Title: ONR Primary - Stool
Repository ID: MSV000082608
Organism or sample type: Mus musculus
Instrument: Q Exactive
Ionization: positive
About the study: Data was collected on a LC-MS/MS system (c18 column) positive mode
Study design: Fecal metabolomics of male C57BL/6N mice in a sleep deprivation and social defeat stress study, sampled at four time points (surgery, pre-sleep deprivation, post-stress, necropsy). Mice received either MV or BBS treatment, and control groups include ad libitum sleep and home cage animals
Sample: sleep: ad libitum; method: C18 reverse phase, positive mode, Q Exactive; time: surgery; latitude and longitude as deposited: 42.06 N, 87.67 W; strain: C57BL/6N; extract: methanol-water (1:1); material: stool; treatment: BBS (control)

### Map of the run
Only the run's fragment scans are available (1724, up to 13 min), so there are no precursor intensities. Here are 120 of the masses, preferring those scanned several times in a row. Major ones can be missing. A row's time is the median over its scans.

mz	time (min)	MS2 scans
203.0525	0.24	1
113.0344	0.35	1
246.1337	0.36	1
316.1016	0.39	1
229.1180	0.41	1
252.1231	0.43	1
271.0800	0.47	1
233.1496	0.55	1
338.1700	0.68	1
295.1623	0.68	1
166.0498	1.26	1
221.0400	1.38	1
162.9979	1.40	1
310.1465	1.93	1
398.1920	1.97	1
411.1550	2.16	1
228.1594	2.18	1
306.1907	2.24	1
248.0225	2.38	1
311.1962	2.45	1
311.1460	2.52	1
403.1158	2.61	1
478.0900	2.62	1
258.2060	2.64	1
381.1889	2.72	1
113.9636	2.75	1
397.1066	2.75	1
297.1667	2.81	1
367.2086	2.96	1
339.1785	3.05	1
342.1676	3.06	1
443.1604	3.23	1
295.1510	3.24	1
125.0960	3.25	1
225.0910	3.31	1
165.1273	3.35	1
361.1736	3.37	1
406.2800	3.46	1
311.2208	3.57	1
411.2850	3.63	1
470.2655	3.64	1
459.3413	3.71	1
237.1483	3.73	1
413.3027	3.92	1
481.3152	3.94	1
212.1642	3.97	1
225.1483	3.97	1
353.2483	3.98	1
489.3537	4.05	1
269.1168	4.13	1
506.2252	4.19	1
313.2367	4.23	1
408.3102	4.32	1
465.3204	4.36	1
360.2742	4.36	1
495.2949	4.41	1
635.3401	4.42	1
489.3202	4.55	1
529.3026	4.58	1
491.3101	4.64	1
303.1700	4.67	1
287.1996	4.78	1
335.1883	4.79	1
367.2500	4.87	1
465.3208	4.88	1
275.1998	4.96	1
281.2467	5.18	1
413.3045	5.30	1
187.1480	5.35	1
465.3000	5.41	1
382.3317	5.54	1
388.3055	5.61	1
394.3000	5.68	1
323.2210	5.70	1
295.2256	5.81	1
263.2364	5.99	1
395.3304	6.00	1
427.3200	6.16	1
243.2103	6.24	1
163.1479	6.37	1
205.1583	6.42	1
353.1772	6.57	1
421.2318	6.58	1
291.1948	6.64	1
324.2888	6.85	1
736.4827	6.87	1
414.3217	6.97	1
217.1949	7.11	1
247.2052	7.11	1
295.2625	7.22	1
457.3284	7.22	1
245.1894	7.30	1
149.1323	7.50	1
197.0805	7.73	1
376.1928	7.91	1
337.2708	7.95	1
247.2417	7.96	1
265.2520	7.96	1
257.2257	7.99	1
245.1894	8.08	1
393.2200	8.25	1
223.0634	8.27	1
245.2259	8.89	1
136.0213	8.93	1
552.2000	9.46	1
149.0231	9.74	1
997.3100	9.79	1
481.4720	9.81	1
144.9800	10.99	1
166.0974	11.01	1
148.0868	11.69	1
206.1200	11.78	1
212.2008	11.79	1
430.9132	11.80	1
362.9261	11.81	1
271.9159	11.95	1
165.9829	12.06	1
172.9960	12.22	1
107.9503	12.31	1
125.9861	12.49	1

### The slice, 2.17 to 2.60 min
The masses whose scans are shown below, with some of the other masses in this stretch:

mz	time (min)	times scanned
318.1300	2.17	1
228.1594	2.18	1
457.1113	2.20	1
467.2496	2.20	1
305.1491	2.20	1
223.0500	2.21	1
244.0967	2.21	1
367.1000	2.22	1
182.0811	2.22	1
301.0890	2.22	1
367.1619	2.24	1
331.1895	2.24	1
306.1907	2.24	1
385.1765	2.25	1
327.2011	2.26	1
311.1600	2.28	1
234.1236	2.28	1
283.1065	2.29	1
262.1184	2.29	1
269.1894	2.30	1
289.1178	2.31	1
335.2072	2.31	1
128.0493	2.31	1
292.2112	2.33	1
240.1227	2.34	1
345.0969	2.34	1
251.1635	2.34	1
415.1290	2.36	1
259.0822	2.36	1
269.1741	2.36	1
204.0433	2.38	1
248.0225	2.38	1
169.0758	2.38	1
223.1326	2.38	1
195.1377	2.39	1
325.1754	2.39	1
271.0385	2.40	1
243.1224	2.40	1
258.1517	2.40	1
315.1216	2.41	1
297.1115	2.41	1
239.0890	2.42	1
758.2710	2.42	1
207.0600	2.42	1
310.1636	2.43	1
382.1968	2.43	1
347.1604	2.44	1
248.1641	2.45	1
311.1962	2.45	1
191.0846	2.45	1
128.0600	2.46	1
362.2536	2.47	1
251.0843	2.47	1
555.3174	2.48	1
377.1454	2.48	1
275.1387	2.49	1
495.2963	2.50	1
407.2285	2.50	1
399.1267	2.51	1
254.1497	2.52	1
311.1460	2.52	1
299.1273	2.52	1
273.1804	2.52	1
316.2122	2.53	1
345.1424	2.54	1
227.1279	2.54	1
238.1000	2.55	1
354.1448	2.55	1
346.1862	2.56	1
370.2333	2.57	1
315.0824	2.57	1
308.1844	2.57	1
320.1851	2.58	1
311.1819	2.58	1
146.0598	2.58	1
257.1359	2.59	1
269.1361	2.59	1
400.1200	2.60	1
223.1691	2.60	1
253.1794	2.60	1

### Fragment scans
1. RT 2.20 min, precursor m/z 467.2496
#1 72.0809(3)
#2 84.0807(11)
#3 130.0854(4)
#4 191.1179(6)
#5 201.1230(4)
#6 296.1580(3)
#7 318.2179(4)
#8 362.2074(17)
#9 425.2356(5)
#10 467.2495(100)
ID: C22H35N4O7+; most likely C22H34N4O7 as [M+H]+. No structure assigned. A better scan would help confirm this.
Assigned peaks:
467.2495 C22H35N4O7+ precursor
362.2074 C19H28N3O4+
318.2179 C18H28N3O2+
201.1230 C9H17N2O3+
191.1179 C11H15N2O+
130.0854 C6H12NO2+
84.0807 C5H10N+
72.0809 C4H10N+

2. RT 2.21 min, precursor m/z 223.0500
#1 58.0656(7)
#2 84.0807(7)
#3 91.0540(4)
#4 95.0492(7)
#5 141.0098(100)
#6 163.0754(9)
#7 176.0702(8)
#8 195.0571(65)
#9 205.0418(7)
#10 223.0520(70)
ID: C12H12ClO2+; most likely C12H11ClO2 as [M+H]+. No structure assigned.
Candidates for C12H11ClO2 [M+H]+, with the chance of each:
6-chloro-2,2-dimethylchromene-3-carbaldehyde, CC1(C)Oc2ccc(Cl)cc2C=C1C=O (0.21)
(2-chlorophenyl)-(5-methylfuran-2-yl)methanol, Cc1ccc(C(O)c2ccccc2Cl)o1 (0.06)
something else (0.73)
Assigned peaks:
223.0520 C12H12ClO2+ precursor
205.0418 C12H10ClO+ (H2O lost)
195.0571 C11H12ClO+ (CO lost)
163.0754 C10H11O2+ (C2HCl lost)
141.0098 C7H6ClO+ (C5H6O lost)
95.0492 C6H7O+
91.0540 C7H7+

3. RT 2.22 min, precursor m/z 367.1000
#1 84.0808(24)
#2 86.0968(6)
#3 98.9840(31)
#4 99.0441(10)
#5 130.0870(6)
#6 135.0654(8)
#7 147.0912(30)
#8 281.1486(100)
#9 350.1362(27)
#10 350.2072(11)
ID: Small ions: 147.0912 C9H11N2+, 99.0441 C5H7O2+, 86.0968 C5H12N+, 84.0808 C5H10N+. No confident formula. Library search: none.

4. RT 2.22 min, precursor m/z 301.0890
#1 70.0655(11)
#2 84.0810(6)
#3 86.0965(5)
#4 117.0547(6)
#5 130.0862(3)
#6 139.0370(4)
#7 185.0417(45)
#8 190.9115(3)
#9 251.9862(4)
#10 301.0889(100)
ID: Small ions: 130.0862 C6H12NO2+, 117.0547 C5H9O3+, 86.0965 C5H12N+, 84.0810 C5H10N+, 70.0655 C4H8N+. No confident formula. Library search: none.

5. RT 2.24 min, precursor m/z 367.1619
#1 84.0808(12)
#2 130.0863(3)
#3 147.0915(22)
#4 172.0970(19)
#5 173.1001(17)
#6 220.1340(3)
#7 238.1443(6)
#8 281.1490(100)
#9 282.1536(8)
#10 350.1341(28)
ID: Ion formula probably C16H23N4O6+. A better scan would help confirm this.
Assigned peaks:
350.1341 C16H20N3O6+ (NH3 lost)
281.1490 C14H21N2O4+ (C2H2N2O2 lost)
238.1443 C13H20NO3+
172.0970 C8H14NO3+
147.0915 C9H11N2+
84.0808 C5H10N+

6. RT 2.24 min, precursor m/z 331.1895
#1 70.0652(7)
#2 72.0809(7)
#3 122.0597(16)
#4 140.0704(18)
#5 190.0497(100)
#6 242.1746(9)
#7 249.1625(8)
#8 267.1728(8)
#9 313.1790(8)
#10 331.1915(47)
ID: Small ions: 140.0704 C7H10NO2+, 122.0597 C7H8NO+, 72.0809 C4H10N+, 70.0652 C4H8N+. No confident formula. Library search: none.

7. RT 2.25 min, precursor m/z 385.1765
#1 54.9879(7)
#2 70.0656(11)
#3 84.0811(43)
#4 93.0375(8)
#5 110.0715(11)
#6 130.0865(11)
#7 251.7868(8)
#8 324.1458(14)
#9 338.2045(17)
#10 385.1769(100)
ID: Ion formula probably C21H25N2O5+. A better scan would help confirm this.
Assigned peaks:
385.1769 C21H25N2O5+ precursor
324.1458 C19H20N2O3+•
130.0865 C6H12NO2+
84.0811 C5H10N+
70.0656 C4H8N+

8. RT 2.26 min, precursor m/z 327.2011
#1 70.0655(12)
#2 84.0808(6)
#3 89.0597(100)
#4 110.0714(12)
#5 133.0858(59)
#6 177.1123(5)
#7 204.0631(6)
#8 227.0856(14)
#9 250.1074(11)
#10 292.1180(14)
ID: Small ions: 133.0858 C6H13O3+, 110.0714 C5H8N3+, 89.0597 C4H9O2+, 84.0808 C5H10N+, 70.0655 C4H8N+. No confident formula. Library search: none.

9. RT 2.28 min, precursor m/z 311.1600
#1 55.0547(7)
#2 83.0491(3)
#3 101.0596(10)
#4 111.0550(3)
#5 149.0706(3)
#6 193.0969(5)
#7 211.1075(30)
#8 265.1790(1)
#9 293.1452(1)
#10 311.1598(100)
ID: Ion formula probably C15H23N2O5+.
Candidates for C15H22N2O5 [M+H]+, with the chance of each:
5-[[3-(4-carboxybutoxy)-2-pyridinyl]amino]pentanoic acid, O=C(O)CCCCNc1ncccc1OCCCCC(=O)O (0.31)
O=C(O)CCCCN(CCCCC(=O)O)c1ncccc1O (in silico) (0.03)
something else (0.66)
Assigned peaks:
311.1598 C15H23N2O5+ precursor
211.1075 C10H15N2O3+
193.0969 C10H13N2O2+
149.0706 C8H9N2O+
111.0550 C5H7N2O+
101.0596 C5H9O2+
83.0491 C5H7O+
55.0547 C4H7+

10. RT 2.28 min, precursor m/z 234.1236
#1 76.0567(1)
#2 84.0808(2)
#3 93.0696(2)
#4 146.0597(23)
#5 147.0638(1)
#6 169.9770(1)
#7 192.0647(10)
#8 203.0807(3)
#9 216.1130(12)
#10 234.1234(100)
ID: Ion formula probably C12H16N3O2+. A better scan would help confirm this.
Assigned peaks:
234.1234 C12H16N3O2+ precursor
216.1130 C12H14N3O+ (H2O lost)
203.0807 C11H11N2O2+ (CH5N lost)
146.0597 C9H8NO+ (C3H8N2O lost)
93.0696 C7H9+
84.0808 C5H10N+

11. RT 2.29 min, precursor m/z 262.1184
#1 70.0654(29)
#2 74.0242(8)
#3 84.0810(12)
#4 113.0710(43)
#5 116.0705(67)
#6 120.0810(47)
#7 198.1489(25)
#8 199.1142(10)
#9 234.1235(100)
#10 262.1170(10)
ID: Ion formula probably C13H16N3O3+.
Assigned peaks:
262.1170 C13H16N3O3+ precursor
234.1235 C12H16N3O2+ (CO lost)
120.0810 C8H10N+
116.0705 C5H10NO2+
113.0710 C5H9N2O+
84.0810 C5H10N+
74.0242 C2H4NO2+
70.0654 C4H8N+

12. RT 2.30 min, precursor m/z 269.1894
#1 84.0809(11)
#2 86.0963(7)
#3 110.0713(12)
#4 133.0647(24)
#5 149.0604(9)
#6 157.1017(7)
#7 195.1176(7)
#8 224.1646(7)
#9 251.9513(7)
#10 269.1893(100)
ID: Small ions: 157.1017 C12H13+. No confident formula. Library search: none.

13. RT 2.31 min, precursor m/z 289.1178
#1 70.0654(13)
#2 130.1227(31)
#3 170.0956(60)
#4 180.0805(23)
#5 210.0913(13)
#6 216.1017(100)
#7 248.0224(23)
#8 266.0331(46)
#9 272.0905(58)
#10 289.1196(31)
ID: C15H17N2O4+; most likely C15H16N2O4 as [M+H]+. No structure assigned.
Candidates for C15H16N2O4 [M+H]+, with the chance of each:
O=C(O)CCC1NC(C(=O)O)Cc2c1[nH]c1ccccc21 (0.26)
something else (0.74)
Assigned peaks:
289.1196 C15H17N2O4+ precursor
272.0905 C15H14NO4+ (NH3 lost)
216.1017 C13H14NO2+ (C2H3NO2 lost)
210.0913 C14H12NO+ (CH5NO3 lost)
180.0805 C13H10N+
170.0956 C12H12N+
70.0654 C4H8N+

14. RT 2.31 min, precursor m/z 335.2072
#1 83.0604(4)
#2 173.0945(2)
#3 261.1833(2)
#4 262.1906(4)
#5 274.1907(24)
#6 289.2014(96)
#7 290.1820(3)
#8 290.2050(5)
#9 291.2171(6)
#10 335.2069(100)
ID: Precursor loses CH2O2 to 289.2014. Tentative formulas, best first: C17H27N4O3+ 0.84; C16H31O7+ 0.16. Top candidate: [M+H]+ of C17H26N4O3. Assuming C17H27N4O3+: peaks explained: 291.2171 C16H27N4O+, 289.2014 C16H25N4O+, 274.1907 C16H24N3O+, 262.1906 C15H24N3O+. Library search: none.

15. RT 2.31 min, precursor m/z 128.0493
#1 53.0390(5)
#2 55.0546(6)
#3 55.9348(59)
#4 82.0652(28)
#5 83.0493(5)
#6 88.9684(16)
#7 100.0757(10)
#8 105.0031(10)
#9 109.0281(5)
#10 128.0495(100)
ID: The ion is C9H6N+. Another ion of the same compound would help confirm this.

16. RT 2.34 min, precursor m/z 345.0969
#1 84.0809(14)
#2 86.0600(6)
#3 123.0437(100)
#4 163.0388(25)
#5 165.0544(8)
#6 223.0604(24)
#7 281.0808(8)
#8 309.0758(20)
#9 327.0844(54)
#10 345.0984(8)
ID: Precursor loses 2 H2O to 309.0758. Small ions: 123.0437 C7H7O2+, 86.0600 C4H8NO+, 84.0809 C5H10N+. No confident formula. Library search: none.

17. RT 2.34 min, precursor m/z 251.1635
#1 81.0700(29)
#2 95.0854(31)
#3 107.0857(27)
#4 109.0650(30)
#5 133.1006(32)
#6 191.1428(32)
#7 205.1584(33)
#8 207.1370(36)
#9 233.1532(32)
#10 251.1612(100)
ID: Precursor loses H2O to 233.1532, CH2O2 to 205.1584, C2H4O2 to 191.1428. Small ions: 133.1006 C10H13+, 109.0650 C7H9O+, 107.0857 C8H11+, 95.0854 C7H11+, 81.0700 C6H9+. No confident formula. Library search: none.

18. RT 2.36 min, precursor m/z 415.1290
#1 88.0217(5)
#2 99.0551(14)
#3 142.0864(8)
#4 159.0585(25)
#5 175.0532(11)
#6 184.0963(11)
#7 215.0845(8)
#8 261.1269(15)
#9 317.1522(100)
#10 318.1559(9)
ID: Likely CCC(=O)SCCNC(=O)CCNC(=O)C(O)C(C)(C)COP(=O)(O)O (C14H27N2O8PS, [M+H]+).
Candidates for C14H27N2O8PS [M+H]+, with the chance of each:
CCC(=O)SCCNC(=O)CCNC(=O)C(O)C(C)(C)COP(=O)(O)O (0.75)
something else (0.25)
Assigned peaks:
317.1522 C14H25N2O4S+ (*CC(C)(C)C(O)C(=O)NCCC(=O)NCCSC(=O)CC)
261.1269 C11H21N2O3S+
215.0845 C9H15N2O2S+
184.0963 C9H14NO3+
159.0585 C6H11N2OS+
142.0864 C7H12NO2+
99.0551 C4H7N2O+
88.0217 C3H6NS+

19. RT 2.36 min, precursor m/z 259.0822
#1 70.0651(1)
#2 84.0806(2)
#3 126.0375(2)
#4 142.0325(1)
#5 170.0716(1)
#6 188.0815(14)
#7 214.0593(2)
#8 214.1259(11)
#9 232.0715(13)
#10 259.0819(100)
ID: C12H11N4O3+; most likely C12H10N4O3 as [M+H]+. No structure assigned.
Candidates for C12H10N4O3 [M+H]+, with the chance of each:
8-methoxy-7-methyl-1H-benzo[g]pteridine-2,4-dione, COc1cc2nc3[nH]c(=O)[nH]c(=O)c3nc2cc1C (0.09)
11-hydroxylumichrome, Cc1cc2nc3[nH]c(=O)[nH]c(=O)c3nc2cc1CO (0.07)
something else (0.84)
Assigned peaks:
259.0819 C12H11N4O3+ precursor
232.0715 C11H10N3O3+ (HCN lost)
188.0815 C10H10N3O+ (C2HNO2 lost)
170.0716 C10H8N3+ (C2H3NO3 lost)

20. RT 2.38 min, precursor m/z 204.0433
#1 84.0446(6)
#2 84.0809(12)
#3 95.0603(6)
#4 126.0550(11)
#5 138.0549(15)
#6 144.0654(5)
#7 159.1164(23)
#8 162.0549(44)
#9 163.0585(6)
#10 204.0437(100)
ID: Ion formula probably C6H10N3O3S+. A better scan would help confirm this.

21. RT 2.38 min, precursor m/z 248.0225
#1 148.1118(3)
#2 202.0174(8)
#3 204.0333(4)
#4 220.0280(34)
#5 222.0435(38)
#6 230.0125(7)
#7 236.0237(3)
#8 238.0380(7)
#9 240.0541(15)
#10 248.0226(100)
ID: Likely calcium adduct ion: CaC10H10NO4+.

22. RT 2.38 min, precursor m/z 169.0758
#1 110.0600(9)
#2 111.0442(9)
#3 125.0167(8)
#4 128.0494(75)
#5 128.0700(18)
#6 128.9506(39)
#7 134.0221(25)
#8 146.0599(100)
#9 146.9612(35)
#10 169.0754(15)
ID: Likely calcium adduct ion: CaC5H13N4+.

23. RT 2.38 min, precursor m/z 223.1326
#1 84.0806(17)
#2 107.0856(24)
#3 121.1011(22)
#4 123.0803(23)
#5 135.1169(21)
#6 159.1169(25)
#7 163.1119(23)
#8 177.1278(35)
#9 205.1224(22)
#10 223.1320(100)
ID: Precursor loses H2O to 205.1224, CH2O2 to 177.1278, C2H4O2 to 163.1119, CH2O2 + H2O to 159.1169. Small ions: 163.1119 C11H15O+, 159.1169 C12H15+, 135.1169 C10H15+, 123.0803 C8H11O+, 121.1011 C9H13+, 107.0856 C8H11+, 84.0806 C5H10N+. No confident formula. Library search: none.

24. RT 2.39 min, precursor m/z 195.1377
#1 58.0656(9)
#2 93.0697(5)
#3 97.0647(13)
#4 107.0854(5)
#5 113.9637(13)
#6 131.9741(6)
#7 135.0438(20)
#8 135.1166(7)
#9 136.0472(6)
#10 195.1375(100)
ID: Precursor loses C2H4O2 to 135.1166. Small ions: 135.1166 C10H15+, 107.0854 C8H11+, 97.0647 C6H9O+, 93.0697 C7H9+, 58.0656 C3H8N+. No confident formula. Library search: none.

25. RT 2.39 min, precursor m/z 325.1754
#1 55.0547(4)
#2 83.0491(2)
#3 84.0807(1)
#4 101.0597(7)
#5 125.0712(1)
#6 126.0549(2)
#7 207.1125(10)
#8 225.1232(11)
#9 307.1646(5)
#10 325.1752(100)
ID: Ion formula probably C16H25N2O5+. A better scan would help confirm this.
Assigned peaks:
325.1752 C16H25N2O5+ precursor
307.1646 C16H23N2O4+ (H2O lost)
225.1232 C11H17N2O3+
207.1125 C11H15N2O2+
126.0549 C6H8NO2+
125.0712 C6H9N2O+
101.0597 C5H9O2+
84.0807 C5H10N+
83.0491 C5H7O+
55.0547 C4H7+

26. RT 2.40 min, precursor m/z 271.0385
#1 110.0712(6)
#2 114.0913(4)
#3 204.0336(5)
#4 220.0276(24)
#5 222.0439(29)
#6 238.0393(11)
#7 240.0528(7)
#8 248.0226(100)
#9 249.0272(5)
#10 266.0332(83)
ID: Reads as metal adduct ion.

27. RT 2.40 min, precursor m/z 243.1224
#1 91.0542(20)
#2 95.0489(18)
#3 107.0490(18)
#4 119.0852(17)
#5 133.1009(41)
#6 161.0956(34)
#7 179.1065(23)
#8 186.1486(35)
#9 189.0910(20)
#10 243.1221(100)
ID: Precursor loses 3 H2O to 189.0910, CH2O2 + H2O to 179.1065. Small ions: 133.1009 C10H13+, 119.0852 C9H11+, 107.0490 C7H7O+, 95.0489 C6H7O+, 91.0542 C7H7+. No confident formula. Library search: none.

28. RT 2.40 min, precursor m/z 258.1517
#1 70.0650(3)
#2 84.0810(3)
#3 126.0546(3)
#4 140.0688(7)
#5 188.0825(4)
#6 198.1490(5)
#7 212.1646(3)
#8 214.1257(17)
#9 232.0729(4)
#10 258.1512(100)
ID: Small ions: 126.0546 C6H8NO2+, 84.0810 C5H10N+, 70.0650 C4H8N+. No confident formula. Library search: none.

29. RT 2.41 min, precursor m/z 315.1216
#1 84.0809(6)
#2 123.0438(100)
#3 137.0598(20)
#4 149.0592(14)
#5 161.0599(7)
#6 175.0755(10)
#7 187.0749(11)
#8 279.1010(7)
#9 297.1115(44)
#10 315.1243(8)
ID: C18H19O5+; most likely C18H18O5 as [M+H]+. No structure assigned.
Assigned peaks:
315.1243 C18H19O5+ precursor
297.1115 C18H17O4+ (H2O lost)
279.1010 C18H15O3+ (2 H2O lost)
187.0749 C12H11O2+
175.0755 C11H11O2+
161.0599 C10H9O2+
149.0592 C9H9O2+
137.0598 C8H9O2+
123.0438 C7H7O2+

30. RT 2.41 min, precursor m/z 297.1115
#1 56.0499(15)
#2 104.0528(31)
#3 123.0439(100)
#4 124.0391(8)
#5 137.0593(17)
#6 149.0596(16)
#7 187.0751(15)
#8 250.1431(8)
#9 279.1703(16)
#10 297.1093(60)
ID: Appears at about the same time as scan 29, and together they fit one molecule, C18H18O5, as [M+H]+ there and [M+H-H2O]+ here. So this ion is probably C18H17O4+.
Candidates for C18H16O4 [M+H]+, with the chance of each:
5,6,6a,7-tetrahydrobenzo[a]anthracene-3,4,9,10-tetrol, Oc1cc2c(cc1O)CC1CCc3c(ccc(O)c3O)C1=C2 (0.06)
Rodgersinine B, CC#Cc1ccc2c(c1)OC(c1ccc(O)cc1O)C(C)O2 (0.04)
something else (0.90)
Assigned peaks:
297.1093 C18H17O4+ precursor
187.0751 C12H11O2+
149.0596 C9H9O2+
137.0593 C8H9O2+
123.0439 C7H7O2+

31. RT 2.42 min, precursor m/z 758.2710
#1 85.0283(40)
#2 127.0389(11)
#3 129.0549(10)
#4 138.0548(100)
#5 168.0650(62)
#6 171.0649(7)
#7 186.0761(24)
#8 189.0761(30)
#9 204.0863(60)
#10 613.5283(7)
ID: [M+H-H2O]+ of C30H49NO22; a weak lead is CC(=O)NC1C(OC2C(CO)OC(O)C(O)C2OC2OC(C)C(O)C(O)C2OC(C)=O)OC(CO)C(O)C1OC1OC(CO)C(OC(C)=O)C(O)C1O or something close to it. Class: Organooxygen compounds.
Assigned peaks:
204.0863 C8H14NO5+
189.0761 C8H13O5+
186.0761 C8H12NO4+
171.0649 C8H11O4+
168.0650 C8H10NO3+
138.0548 C7H8NO2+
129.0549 C6H9O3+
127.0389 C6H7O3+
85.0283 C4H5O2+

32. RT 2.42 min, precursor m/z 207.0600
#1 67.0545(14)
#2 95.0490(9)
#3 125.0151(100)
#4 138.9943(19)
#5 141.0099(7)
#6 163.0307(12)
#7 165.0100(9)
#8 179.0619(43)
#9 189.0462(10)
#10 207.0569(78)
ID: Small ions: 95.0490 C6H7O+, 67.0545 C5H7+. No confident formula. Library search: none.

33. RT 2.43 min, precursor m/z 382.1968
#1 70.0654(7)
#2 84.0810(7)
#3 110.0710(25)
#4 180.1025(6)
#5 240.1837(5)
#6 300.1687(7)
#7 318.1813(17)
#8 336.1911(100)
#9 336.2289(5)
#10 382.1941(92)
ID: Precursor loses CH2O2 to 336.1911, CH2O2 + H2O to 318.1813. Tentative formulas, best first: C18H28N3O6+ 0.89. Top candidate: [M+H]+ of C18H27N3O6. Assuming C18H28N3O6+: peaks explained: 336.1911 C17H26N3O4+, 318.1813 C17H24N3O3+, 180.1025 C10H14NO2+, 110.0710 C5H8N3+, 84.0810 C5H10N+, 70.0654 C4H8N+. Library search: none. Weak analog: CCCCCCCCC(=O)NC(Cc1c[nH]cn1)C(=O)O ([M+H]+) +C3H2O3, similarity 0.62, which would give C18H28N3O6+.

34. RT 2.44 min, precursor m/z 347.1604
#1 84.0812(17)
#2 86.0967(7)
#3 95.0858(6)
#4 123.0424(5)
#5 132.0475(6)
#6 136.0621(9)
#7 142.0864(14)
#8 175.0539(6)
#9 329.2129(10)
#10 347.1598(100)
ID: Small ions: 142.0864 C7H12NO2+, 95.0858 C7H11+, 86.0967 C5H12N+, 84.0812 C5H10N+. No confident formula. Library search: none.

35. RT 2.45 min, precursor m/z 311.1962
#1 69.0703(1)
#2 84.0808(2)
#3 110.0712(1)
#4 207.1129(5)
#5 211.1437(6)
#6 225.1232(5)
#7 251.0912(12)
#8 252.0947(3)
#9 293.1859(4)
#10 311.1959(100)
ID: Ion formula probably C16H27N2O4+. A better scan would help confirm this.
Assigned peaks:
311.1959 C16H27N2O4+ precursor
293.1859 C16H25N2O3+ (H2O lost)
225.1232 C11H17N2O3+ (C5H10O lost)
211.1437 C11H19N2O2+
207.1129 C11H15N2O2+
84.0808 C5H10N+
69.0703 C5H9+

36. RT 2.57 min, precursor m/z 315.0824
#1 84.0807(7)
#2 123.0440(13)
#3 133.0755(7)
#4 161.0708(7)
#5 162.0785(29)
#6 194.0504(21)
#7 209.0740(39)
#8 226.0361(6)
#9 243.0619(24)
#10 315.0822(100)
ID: Small ions: 123.0440 C7H7O2+, 84.0807 C5H10N+. Tentative formulas, best first: C13H19N2O3S2+ 0.44. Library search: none.

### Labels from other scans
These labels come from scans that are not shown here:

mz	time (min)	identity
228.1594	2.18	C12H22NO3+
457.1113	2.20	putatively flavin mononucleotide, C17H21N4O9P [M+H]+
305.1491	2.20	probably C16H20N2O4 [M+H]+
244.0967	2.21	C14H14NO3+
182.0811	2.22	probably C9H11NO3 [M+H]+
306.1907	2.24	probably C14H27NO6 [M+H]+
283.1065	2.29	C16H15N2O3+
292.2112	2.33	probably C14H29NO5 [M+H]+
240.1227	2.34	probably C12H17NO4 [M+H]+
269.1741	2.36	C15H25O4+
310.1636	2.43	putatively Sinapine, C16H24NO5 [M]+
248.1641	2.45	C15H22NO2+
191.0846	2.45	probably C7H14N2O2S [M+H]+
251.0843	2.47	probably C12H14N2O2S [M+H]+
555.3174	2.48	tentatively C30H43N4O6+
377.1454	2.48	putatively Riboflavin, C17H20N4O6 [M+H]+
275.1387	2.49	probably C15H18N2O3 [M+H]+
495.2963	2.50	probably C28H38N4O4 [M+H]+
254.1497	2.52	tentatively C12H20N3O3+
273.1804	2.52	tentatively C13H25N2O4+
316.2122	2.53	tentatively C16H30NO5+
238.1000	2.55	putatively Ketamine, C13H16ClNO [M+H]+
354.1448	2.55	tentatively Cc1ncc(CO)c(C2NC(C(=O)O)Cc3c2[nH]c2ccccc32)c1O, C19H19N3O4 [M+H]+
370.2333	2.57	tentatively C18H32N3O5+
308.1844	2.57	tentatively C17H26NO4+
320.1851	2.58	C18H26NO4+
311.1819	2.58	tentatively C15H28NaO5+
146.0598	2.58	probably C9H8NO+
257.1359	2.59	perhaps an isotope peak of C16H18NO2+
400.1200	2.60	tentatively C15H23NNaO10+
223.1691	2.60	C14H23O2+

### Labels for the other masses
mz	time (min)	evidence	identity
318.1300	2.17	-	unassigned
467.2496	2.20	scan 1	probably C22H34N4O7 [M+H]+
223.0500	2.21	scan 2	probably C12H11ClO2 [M+H]+
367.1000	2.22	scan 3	unassigned
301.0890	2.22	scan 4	unassigned
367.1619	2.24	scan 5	tentatively C16H23N4O6+
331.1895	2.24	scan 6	unassigned
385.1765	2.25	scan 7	tentatively C21H25N2O5+
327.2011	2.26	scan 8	unassigned
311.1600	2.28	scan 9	tentatively C15H23N2O5+
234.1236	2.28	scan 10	tentatively C12H16N3O2+
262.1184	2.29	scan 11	tentatively C13H16N3O3+
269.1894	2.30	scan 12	unassigned
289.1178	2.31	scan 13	probably C15H16N2O4 [M+H]+
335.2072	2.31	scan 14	unassigned
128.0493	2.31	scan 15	probably C9H6N+
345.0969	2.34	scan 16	unassigned
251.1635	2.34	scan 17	unassigned
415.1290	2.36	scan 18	likely CCC(=O)SCCNC(=O)CCNC(=O)C(O)C(C)(C)COP(=O)(O)O, C14H27N2O8PS [M+H]+
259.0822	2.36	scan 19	probably C12H10N4O3 [M+H]+
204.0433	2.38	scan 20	tentatively C6H10N3O3S+
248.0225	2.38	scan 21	probably a calcium adduct ion
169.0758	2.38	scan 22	probably a calcium adduct ion
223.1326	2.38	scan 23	unassigned
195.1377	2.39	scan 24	unassigned
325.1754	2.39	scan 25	tentatively C16H25N2O5+
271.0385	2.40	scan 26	probably a metal adduct ion
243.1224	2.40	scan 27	unassigned
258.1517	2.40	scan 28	unassigned
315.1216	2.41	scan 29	probably C18H18O5 [M+H]+
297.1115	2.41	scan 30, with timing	probably [M+H-H2O]+ of the molecule that gives 315.1216 (C18H18O5)
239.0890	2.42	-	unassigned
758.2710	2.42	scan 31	tentatively CC(=O)NC1C(OC2C(CO)OC(O)C(O)C2OC2OC(C)C(O)C(O)C2OC(C)=O)OC(CO)C(O)C1OC1OC(CO)C(OC(C)=O)C(O)C1O or an isomer, C30H49NO22 [M+H-H2O]+
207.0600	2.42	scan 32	unassigned
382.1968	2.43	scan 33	unassigned
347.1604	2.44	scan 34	unassigned
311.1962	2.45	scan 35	tentatively C16H27N2O4+
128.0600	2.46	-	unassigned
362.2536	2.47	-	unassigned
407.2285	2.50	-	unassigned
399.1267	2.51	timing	probably [M+Na]+ of the molecule that gives 377.1454 (putatively Riboflavin)
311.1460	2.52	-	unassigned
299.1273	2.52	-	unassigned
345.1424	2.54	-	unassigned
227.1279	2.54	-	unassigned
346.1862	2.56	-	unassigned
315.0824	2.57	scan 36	unassigned
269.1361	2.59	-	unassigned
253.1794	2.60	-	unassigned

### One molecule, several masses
- At 2.41 min, 2 masses probably come from one molecule, C18H18O5: 315.1216 [M+H]+ and 297.1115 [M+H-H2O]+.
- At 2.48 min, 2 masses probably come from one molecule, putatively Riboflavin (C17H20N4O6): 377.1454 [M+H]+ and 399.1267 [M+Na]+.